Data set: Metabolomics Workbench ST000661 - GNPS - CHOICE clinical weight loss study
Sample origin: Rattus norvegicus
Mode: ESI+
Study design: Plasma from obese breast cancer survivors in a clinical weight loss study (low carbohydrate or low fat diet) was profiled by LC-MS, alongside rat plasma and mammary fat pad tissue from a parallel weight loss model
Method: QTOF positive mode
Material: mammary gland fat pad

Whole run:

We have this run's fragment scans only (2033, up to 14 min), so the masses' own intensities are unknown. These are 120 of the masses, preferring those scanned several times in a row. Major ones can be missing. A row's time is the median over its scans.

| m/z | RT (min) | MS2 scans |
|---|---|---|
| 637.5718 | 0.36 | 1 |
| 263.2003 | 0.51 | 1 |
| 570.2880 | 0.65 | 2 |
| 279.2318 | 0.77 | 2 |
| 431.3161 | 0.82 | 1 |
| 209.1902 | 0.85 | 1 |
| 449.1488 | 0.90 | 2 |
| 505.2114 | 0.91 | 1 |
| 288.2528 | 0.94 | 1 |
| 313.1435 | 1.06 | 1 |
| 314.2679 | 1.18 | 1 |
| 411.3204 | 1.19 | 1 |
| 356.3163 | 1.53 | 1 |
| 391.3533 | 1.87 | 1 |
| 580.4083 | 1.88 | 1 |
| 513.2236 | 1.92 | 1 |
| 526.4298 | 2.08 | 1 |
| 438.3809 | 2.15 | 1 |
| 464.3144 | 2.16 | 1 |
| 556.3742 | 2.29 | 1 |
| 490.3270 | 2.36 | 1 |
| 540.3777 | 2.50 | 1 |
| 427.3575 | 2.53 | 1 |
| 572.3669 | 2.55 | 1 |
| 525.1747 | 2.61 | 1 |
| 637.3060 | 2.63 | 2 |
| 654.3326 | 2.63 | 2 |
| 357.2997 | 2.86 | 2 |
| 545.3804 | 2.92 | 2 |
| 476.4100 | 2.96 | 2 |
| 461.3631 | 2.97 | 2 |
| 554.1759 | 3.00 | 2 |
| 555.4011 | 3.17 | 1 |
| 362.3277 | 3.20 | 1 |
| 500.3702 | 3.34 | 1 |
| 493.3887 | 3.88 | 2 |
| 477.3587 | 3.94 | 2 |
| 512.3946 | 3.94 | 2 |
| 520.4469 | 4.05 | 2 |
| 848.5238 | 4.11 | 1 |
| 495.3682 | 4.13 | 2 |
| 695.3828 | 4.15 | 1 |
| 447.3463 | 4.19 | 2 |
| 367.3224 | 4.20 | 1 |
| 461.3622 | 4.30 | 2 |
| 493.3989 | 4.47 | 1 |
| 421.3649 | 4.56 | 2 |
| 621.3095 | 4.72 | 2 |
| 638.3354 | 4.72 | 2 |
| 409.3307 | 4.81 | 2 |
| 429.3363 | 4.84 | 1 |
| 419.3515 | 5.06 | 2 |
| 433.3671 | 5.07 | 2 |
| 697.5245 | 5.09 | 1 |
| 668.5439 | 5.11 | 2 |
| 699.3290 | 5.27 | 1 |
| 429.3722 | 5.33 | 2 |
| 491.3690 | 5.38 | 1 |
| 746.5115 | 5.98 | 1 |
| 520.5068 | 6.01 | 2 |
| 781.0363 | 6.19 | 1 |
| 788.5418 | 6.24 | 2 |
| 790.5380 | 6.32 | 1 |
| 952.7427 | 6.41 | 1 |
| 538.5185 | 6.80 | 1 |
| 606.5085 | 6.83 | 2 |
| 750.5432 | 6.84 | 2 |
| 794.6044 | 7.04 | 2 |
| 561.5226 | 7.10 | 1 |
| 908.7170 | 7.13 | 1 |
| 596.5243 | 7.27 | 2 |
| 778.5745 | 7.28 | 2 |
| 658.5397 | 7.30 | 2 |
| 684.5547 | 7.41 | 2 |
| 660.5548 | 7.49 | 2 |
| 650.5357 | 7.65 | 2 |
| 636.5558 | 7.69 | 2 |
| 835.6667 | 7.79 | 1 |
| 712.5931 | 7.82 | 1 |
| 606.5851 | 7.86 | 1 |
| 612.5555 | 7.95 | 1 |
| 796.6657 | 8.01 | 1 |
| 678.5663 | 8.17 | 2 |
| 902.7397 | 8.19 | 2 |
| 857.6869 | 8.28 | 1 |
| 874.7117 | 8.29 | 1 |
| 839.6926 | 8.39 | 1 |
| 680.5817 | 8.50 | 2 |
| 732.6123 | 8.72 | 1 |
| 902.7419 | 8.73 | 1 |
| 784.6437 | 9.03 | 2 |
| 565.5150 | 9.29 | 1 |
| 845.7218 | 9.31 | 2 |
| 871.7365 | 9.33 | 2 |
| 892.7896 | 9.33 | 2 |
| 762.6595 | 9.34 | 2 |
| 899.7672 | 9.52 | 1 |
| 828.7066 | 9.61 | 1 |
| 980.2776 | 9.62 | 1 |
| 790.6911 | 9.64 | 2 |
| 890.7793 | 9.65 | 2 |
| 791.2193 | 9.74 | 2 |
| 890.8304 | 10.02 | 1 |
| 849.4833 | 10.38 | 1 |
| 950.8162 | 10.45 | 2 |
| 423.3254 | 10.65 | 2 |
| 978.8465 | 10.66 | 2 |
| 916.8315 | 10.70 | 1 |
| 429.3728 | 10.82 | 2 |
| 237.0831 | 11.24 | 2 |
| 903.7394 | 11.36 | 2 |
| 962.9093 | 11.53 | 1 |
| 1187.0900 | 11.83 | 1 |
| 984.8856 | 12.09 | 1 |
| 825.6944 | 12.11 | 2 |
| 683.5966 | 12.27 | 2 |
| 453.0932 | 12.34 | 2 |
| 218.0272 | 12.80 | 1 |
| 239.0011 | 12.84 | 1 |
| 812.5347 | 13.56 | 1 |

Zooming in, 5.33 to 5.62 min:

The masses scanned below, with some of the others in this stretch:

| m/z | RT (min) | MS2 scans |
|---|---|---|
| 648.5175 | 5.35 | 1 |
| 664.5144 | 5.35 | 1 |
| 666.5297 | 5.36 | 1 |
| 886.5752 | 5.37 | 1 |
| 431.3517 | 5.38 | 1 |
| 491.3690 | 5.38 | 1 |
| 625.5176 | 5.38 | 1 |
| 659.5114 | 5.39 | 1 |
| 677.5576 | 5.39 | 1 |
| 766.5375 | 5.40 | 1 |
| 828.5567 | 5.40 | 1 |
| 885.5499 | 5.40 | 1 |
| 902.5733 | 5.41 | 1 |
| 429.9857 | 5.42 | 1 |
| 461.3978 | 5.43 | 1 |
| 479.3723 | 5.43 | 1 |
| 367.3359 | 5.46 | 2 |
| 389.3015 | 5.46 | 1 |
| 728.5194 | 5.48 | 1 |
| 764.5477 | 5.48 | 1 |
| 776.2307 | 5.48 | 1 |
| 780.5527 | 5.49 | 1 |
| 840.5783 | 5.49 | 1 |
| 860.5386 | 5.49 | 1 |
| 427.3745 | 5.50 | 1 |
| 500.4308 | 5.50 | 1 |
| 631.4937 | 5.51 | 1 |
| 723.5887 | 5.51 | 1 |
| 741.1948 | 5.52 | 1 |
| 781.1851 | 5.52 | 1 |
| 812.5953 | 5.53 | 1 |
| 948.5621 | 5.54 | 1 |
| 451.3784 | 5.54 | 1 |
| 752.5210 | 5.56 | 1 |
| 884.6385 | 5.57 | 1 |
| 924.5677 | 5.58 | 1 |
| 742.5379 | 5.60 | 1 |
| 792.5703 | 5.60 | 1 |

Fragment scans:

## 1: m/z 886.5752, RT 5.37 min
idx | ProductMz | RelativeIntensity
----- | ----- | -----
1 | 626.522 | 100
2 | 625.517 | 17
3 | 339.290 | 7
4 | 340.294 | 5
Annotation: Ion formula probably C45H86NNaO12P+. This ion alone may not settle the call.

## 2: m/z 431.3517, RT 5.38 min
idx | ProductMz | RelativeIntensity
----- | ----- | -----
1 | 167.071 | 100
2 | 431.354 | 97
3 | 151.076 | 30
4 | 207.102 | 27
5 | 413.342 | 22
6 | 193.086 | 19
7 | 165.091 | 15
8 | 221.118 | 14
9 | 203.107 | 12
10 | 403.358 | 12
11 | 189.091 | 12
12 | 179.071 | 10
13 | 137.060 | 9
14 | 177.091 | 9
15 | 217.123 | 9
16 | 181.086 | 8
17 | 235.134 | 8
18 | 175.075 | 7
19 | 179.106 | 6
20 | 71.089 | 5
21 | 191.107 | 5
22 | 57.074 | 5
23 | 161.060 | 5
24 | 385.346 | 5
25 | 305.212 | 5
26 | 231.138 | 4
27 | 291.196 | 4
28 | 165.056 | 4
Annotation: Ion formula C28H47O3+; adduct and structure open.
Assigned peaks:
- 137.060 C8H9O2+
- 151.076 C9H11O2+
- 161.060 C10H9O2+
- 165.056 C9H9O3+
- 165.091 C10H13O2+
- 167.071 C9H11O3+
- 175.075 C11H11O2+
- 177.091 C11H13O2+
- 179.071 C10H11O3+
- 179.106 C11H15O2+
- 181.086 C10H13O3+
- 189.091 C12H13O2+
- 191.107 C12H15O2+
- 193.086 C11H13O3+
- 203.107 C13H15O2+
- 207.102 C12H15O3+
- 217.123 C14H17O2+
- 221.118 C13H17O3+
- 231.138 C15H19O2+
- 235.134 C14H19O3+ loss of C14H28
- 291.196 C18H27O3+ loss of C10H20
- 305.212 C19H29O3+ loss of C9H18
- 385.346 C27H45O+ loss of CH2O2
- 403.358 C27H47O2+ loss of CO
- 413.342 C28H45O2+ loss of H2O
- 431.354 C28H47O3+ (precursor)

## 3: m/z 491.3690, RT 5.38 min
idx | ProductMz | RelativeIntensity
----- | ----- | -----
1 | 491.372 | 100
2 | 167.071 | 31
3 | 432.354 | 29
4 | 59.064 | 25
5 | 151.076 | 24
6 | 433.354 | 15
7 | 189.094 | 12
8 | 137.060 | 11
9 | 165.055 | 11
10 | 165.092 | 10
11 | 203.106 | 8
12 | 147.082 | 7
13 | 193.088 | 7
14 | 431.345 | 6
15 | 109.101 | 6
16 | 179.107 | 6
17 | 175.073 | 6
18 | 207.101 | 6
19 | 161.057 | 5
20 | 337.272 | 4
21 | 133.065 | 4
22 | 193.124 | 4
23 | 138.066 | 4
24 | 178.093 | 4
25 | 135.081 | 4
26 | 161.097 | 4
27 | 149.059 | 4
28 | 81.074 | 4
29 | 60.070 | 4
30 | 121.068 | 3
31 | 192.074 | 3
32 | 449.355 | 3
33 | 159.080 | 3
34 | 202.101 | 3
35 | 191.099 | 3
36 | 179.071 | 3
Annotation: Low-mass fragments fit 135.081 C9H11O+, 109.101 C8H13+.

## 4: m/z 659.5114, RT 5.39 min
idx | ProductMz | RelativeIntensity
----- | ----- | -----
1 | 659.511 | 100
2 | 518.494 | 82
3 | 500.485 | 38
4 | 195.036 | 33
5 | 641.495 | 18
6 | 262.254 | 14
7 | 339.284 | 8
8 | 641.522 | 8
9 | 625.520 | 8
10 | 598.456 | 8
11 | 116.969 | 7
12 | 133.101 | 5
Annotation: Likely formula C36H71N2O6P ([M+H]+, ion C36H72N2O6P+). Class: Organic phosphoric acids and derivatives.
Assigned peaks:
- 133.101 C10H13+
- 262.254 C18H32N+
- 500.485 C34H62NO+
- 518.494 C34H64NO2+ loss of C2H8NO4P
- 659.511 C36H72N2O6P+ (precursor)

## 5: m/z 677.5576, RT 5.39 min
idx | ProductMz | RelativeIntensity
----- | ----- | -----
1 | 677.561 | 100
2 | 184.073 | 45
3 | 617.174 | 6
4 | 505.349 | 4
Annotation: Fragments are those of a sphingomyelin. Mass fits SM 32:0;O2, C37H77N2O6P, as [M+H]+. Sum composition; the individual chains are not resolved.
Assigned peaks:
- 184.073 C5H15NO4P+
- 677.561 C37H78N2O6P+ (precursor)

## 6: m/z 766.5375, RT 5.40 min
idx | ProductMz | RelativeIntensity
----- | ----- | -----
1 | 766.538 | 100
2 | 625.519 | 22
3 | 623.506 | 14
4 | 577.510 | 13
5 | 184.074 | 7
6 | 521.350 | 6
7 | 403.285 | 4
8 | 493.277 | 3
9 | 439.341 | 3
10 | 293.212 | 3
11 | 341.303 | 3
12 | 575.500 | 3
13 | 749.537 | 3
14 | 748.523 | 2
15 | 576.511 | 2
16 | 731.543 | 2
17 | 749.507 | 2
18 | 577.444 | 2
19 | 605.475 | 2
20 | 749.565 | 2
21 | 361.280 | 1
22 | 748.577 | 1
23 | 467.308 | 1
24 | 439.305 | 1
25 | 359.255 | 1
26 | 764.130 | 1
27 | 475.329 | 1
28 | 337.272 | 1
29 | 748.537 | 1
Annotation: Ion formula probably C43H77NO8P+.
Assigned peaks:
- 184.074 C5H15NO4P+
- 293.212 C18H29O3+
- 403.285 C25H39O4+
- 439.341 C26H47O5+
- 576.511 C33H71NO4P+ loss of C10H6O4
- 749.537 C43H76NO7P+•
- 766.538 C43H77NO8P+ (precursor)

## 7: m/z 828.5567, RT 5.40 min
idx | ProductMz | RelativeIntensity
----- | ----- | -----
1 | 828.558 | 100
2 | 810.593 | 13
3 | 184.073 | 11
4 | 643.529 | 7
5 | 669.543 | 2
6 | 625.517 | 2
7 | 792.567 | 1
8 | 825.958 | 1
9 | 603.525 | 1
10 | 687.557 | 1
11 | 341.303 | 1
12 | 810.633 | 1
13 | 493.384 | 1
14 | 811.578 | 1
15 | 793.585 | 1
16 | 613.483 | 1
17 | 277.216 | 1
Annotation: Lipid: PC 40:9 (C48H78NO8P, [M+H]+).
Assigned peaks:
- 184.073 C5H15NO4P+
- 277.216 C18H29O2+
- 643.529 C41H71O5+ loss of C7H8NO3P
- 669.543 C43H73O5+ loss of C5H6NO3P
- 828.558 C48H79NO8P+ (precursor)

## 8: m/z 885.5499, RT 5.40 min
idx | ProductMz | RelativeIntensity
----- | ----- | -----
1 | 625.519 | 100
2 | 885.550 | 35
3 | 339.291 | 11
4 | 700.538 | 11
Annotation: Likely formula C47H81O13P ([M+H]+, ion C47H82O13P+).
Assigned peaks:
- 339.291 C21H39O3+
- 885.550 C47H82O13P+ (precursor)

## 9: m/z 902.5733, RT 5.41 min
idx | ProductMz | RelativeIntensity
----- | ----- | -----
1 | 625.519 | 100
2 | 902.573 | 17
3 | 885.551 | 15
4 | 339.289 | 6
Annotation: Appears at about the same time as scan 8, and the two masses fit one molecule, C47H81O13P, as [M+H]+ there and [M+NH4]+ here. That would make the ion C47H85NO13P+.
Assigned peaks:
- 339.289 C21H39O3+
- 885.551 C47H82O13P+ loss of NH3
- 902.573 C47H85NO13P+ (precursor)

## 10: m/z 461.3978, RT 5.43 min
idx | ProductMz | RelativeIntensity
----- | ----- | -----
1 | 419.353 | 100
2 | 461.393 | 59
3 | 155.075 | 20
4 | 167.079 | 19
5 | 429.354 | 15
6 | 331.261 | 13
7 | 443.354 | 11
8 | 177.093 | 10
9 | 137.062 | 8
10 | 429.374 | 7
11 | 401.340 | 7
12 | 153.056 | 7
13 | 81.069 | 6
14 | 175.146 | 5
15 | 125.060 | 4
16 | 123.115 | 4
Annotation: Ion formula probably C30H53O3+.
Assigned peaks:
- 81.069 C6H9+
- 125.060 C7H9O2+
- 419.353 C27H47O3+ loss of C3H6
- 429.374 C29H49O2+ loss of CH4O

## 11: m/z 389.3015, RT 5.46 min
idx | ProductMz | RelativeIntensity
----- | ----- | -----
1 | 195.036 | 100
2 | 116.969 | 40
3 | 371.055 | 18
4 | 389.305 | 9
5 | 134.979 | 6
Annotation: Ion formula probably C25H41O3+. May be an in-source fragment. Much of the strong signal is not assigned to this ion.

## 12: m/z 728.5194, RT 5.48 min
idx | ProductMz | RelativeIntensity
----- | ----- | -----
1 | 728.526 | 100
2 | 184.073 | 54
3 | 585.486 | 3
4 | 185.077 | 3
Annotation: Lipid: PC 32:3 (C40H74NO8P, [M+H]+).
Assigned peaks:
- 184.073 C5H15NO4P+
- 585.486 C38H65O4+
- 728.526 C40H75NO8P+ (precursor)

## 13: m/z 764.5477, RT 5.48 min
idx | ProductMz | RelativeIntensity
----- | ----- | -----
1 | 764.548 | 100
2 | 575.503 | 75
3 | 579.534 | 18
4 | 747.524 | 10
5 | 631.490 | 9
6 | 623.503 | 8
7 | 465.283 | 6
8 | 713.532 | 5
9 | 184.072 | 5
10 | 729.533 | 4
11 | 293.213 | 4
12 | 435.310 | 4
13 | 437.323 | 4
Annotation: Likely formula C40H75O10P ([M+NH4]+, ion C40H79NO10P+). Class: Glycerophospholipids.
Assigned peaks:
- 293.213 C18H29O3+
- 575.503 C37H67O4+
- 579.534 C37H71O4+ loss of C3H8NO6P
- 623.503 C34H72O7P+ loss of C6H7NO3
- 631.490 C39H68O4P+
- 764.548 C40H79NO10P+ (precursor)

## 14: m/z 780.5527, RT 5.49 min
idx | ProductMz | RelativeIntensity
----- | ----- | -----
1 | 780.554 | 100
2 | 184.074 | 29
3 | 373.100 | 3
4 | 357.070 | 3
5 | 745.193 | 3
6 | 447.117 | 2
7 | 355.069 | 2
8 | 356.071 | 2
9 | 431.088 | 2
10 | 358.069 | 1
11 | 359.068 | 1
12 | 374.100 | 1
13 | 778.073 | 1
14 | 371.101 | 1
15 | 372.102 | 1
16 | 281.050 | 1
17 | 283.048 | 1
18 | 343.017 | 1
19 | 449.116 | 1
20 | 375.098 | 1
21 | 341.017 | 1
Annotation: Lipid: PC 36:5 (C44H78NO8P, [M+H]+). Sum composition; the individual chains are not resolved.
Assigned peaks:
- 184.074 C5H15NO4P+
- 358.069 C14H17NO8P+
- 375.098 C19H20O6P+
- 780.554 C44H79NO8P+ (precursor)

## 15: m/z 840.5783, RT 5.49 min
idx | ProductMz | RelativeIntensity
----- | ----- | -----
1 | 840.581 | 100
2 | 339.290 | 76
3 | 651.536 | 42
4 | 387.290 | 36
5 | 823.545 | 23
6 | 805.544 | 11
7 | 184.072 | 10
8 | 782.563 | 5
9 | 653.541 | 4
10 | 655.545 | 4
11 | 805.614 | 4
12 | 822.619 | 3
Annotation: phosphatidylglycerol (or its isomer BMP); PG 40:6; C46H79O10P; [M+NH4]+.
Assigned peaks:
- 339.290 C21H39O3+
- 387.290 C25H39O3+
- 655.545 C39H76O5P+ loss of C7H7NO5
- 805.544 C46H78O9P+ loss of H2O + NH3
- 840.581 C46H83NO10P+ (precursor)

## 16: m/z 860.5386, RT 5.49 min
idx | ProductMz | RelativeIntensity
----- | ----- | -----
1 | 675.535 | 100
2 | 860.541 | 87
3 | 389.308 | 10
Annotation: Tentatively the lipid PI 36:4 (C45H79O13P, [M+H]+). What was isolated is the M+1 isotope of that ion.

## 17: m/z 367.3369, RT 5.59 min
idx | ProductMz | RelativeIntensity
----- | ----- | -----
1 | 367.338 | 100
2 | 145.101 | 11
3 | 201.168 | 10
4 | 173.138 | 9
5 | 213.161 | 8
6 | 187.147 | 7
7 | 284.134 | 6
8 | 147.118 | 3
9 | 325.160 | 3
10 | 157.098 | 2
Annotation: Low-mass fragments fit 147.118 C11H15+, 145.101 C11H13+.

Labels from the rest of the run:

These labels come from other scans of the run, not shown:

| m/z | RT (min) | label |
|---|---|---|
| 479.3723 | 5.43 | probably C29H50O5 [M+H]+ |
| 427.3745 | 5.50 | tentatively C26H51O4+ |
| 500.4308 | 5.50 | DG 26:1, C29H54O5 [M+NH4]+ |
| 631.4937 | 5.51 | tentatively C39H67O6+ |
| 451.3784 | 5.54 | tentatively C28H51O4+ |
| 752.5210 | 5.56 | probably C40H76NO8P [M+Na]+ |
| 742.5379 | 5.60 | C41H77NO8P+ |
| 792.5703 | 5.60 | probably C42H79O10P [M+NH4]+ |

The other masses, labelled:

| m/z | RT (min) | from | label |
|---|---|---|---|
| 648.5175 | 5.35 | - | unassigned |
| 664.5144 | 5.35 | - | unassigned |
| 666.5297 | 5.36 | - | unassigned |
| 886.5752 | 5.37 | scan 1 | tentatively C45H86NNaO12P+ |
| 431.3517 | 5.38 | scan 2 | C28H47O3+ |
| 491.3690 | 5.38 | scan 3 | unassigned |
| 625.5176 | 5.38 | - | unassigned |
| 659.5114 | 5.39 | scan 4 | probably C36H71N2O6P [M+H]+ |
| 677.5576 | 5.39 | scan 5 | SM 32:0;O2, C37H77N2O6P [M+H]+ |
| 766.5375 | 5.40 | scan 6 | tentatively C43H77NO8P+ |
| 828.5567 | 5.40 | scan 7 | PC 40:9, C48H78NO8P [M+H]+ |
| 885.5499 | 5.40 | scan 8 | probably C47H81O13P [M+H]+ |
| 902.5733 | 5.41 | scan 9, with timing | probably [M+NH4]+ of the molecule that gives 885.5499 (C47H81O13P) |
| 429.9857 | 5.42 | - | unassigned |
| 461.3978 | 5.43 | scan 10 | tentatively C30H53O3+ |
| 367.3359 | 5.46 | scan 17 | unassigned |
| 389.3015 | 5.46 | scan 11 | tentatively C25H41O3+ (the spectrum may be mixed) |
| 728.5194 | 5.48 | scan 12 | PC 32:3, C40H74NO8P [M+H]+ |
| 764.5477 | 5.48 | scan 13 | probably C40H75O10P [M+NH4]+ |
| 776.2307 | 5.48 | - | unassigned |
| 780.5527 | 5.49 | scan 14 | PC 36:5, C44H78NO8P [M+H]+ |
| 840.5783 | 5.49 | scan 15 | PG 40:6 or its isomer BMP, C46H79O10P [M+NH4]+ |
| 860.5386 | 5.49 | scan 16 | perhaps an isotope peak of C45H80O13P+ |
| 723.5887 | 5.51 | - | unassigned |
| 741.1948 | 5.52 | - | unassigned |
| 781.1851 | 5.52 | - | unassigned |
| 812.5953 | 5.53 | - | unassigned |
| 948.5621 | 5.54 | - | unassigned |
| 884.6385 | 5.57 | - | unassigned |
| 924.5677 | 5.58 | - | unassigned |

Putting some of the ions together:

- At 5.40 min, 2 masses probably come from one molecule, C47H81O13P: 885.5499 [M+H]+ and 902.5733 [M+NH4]+.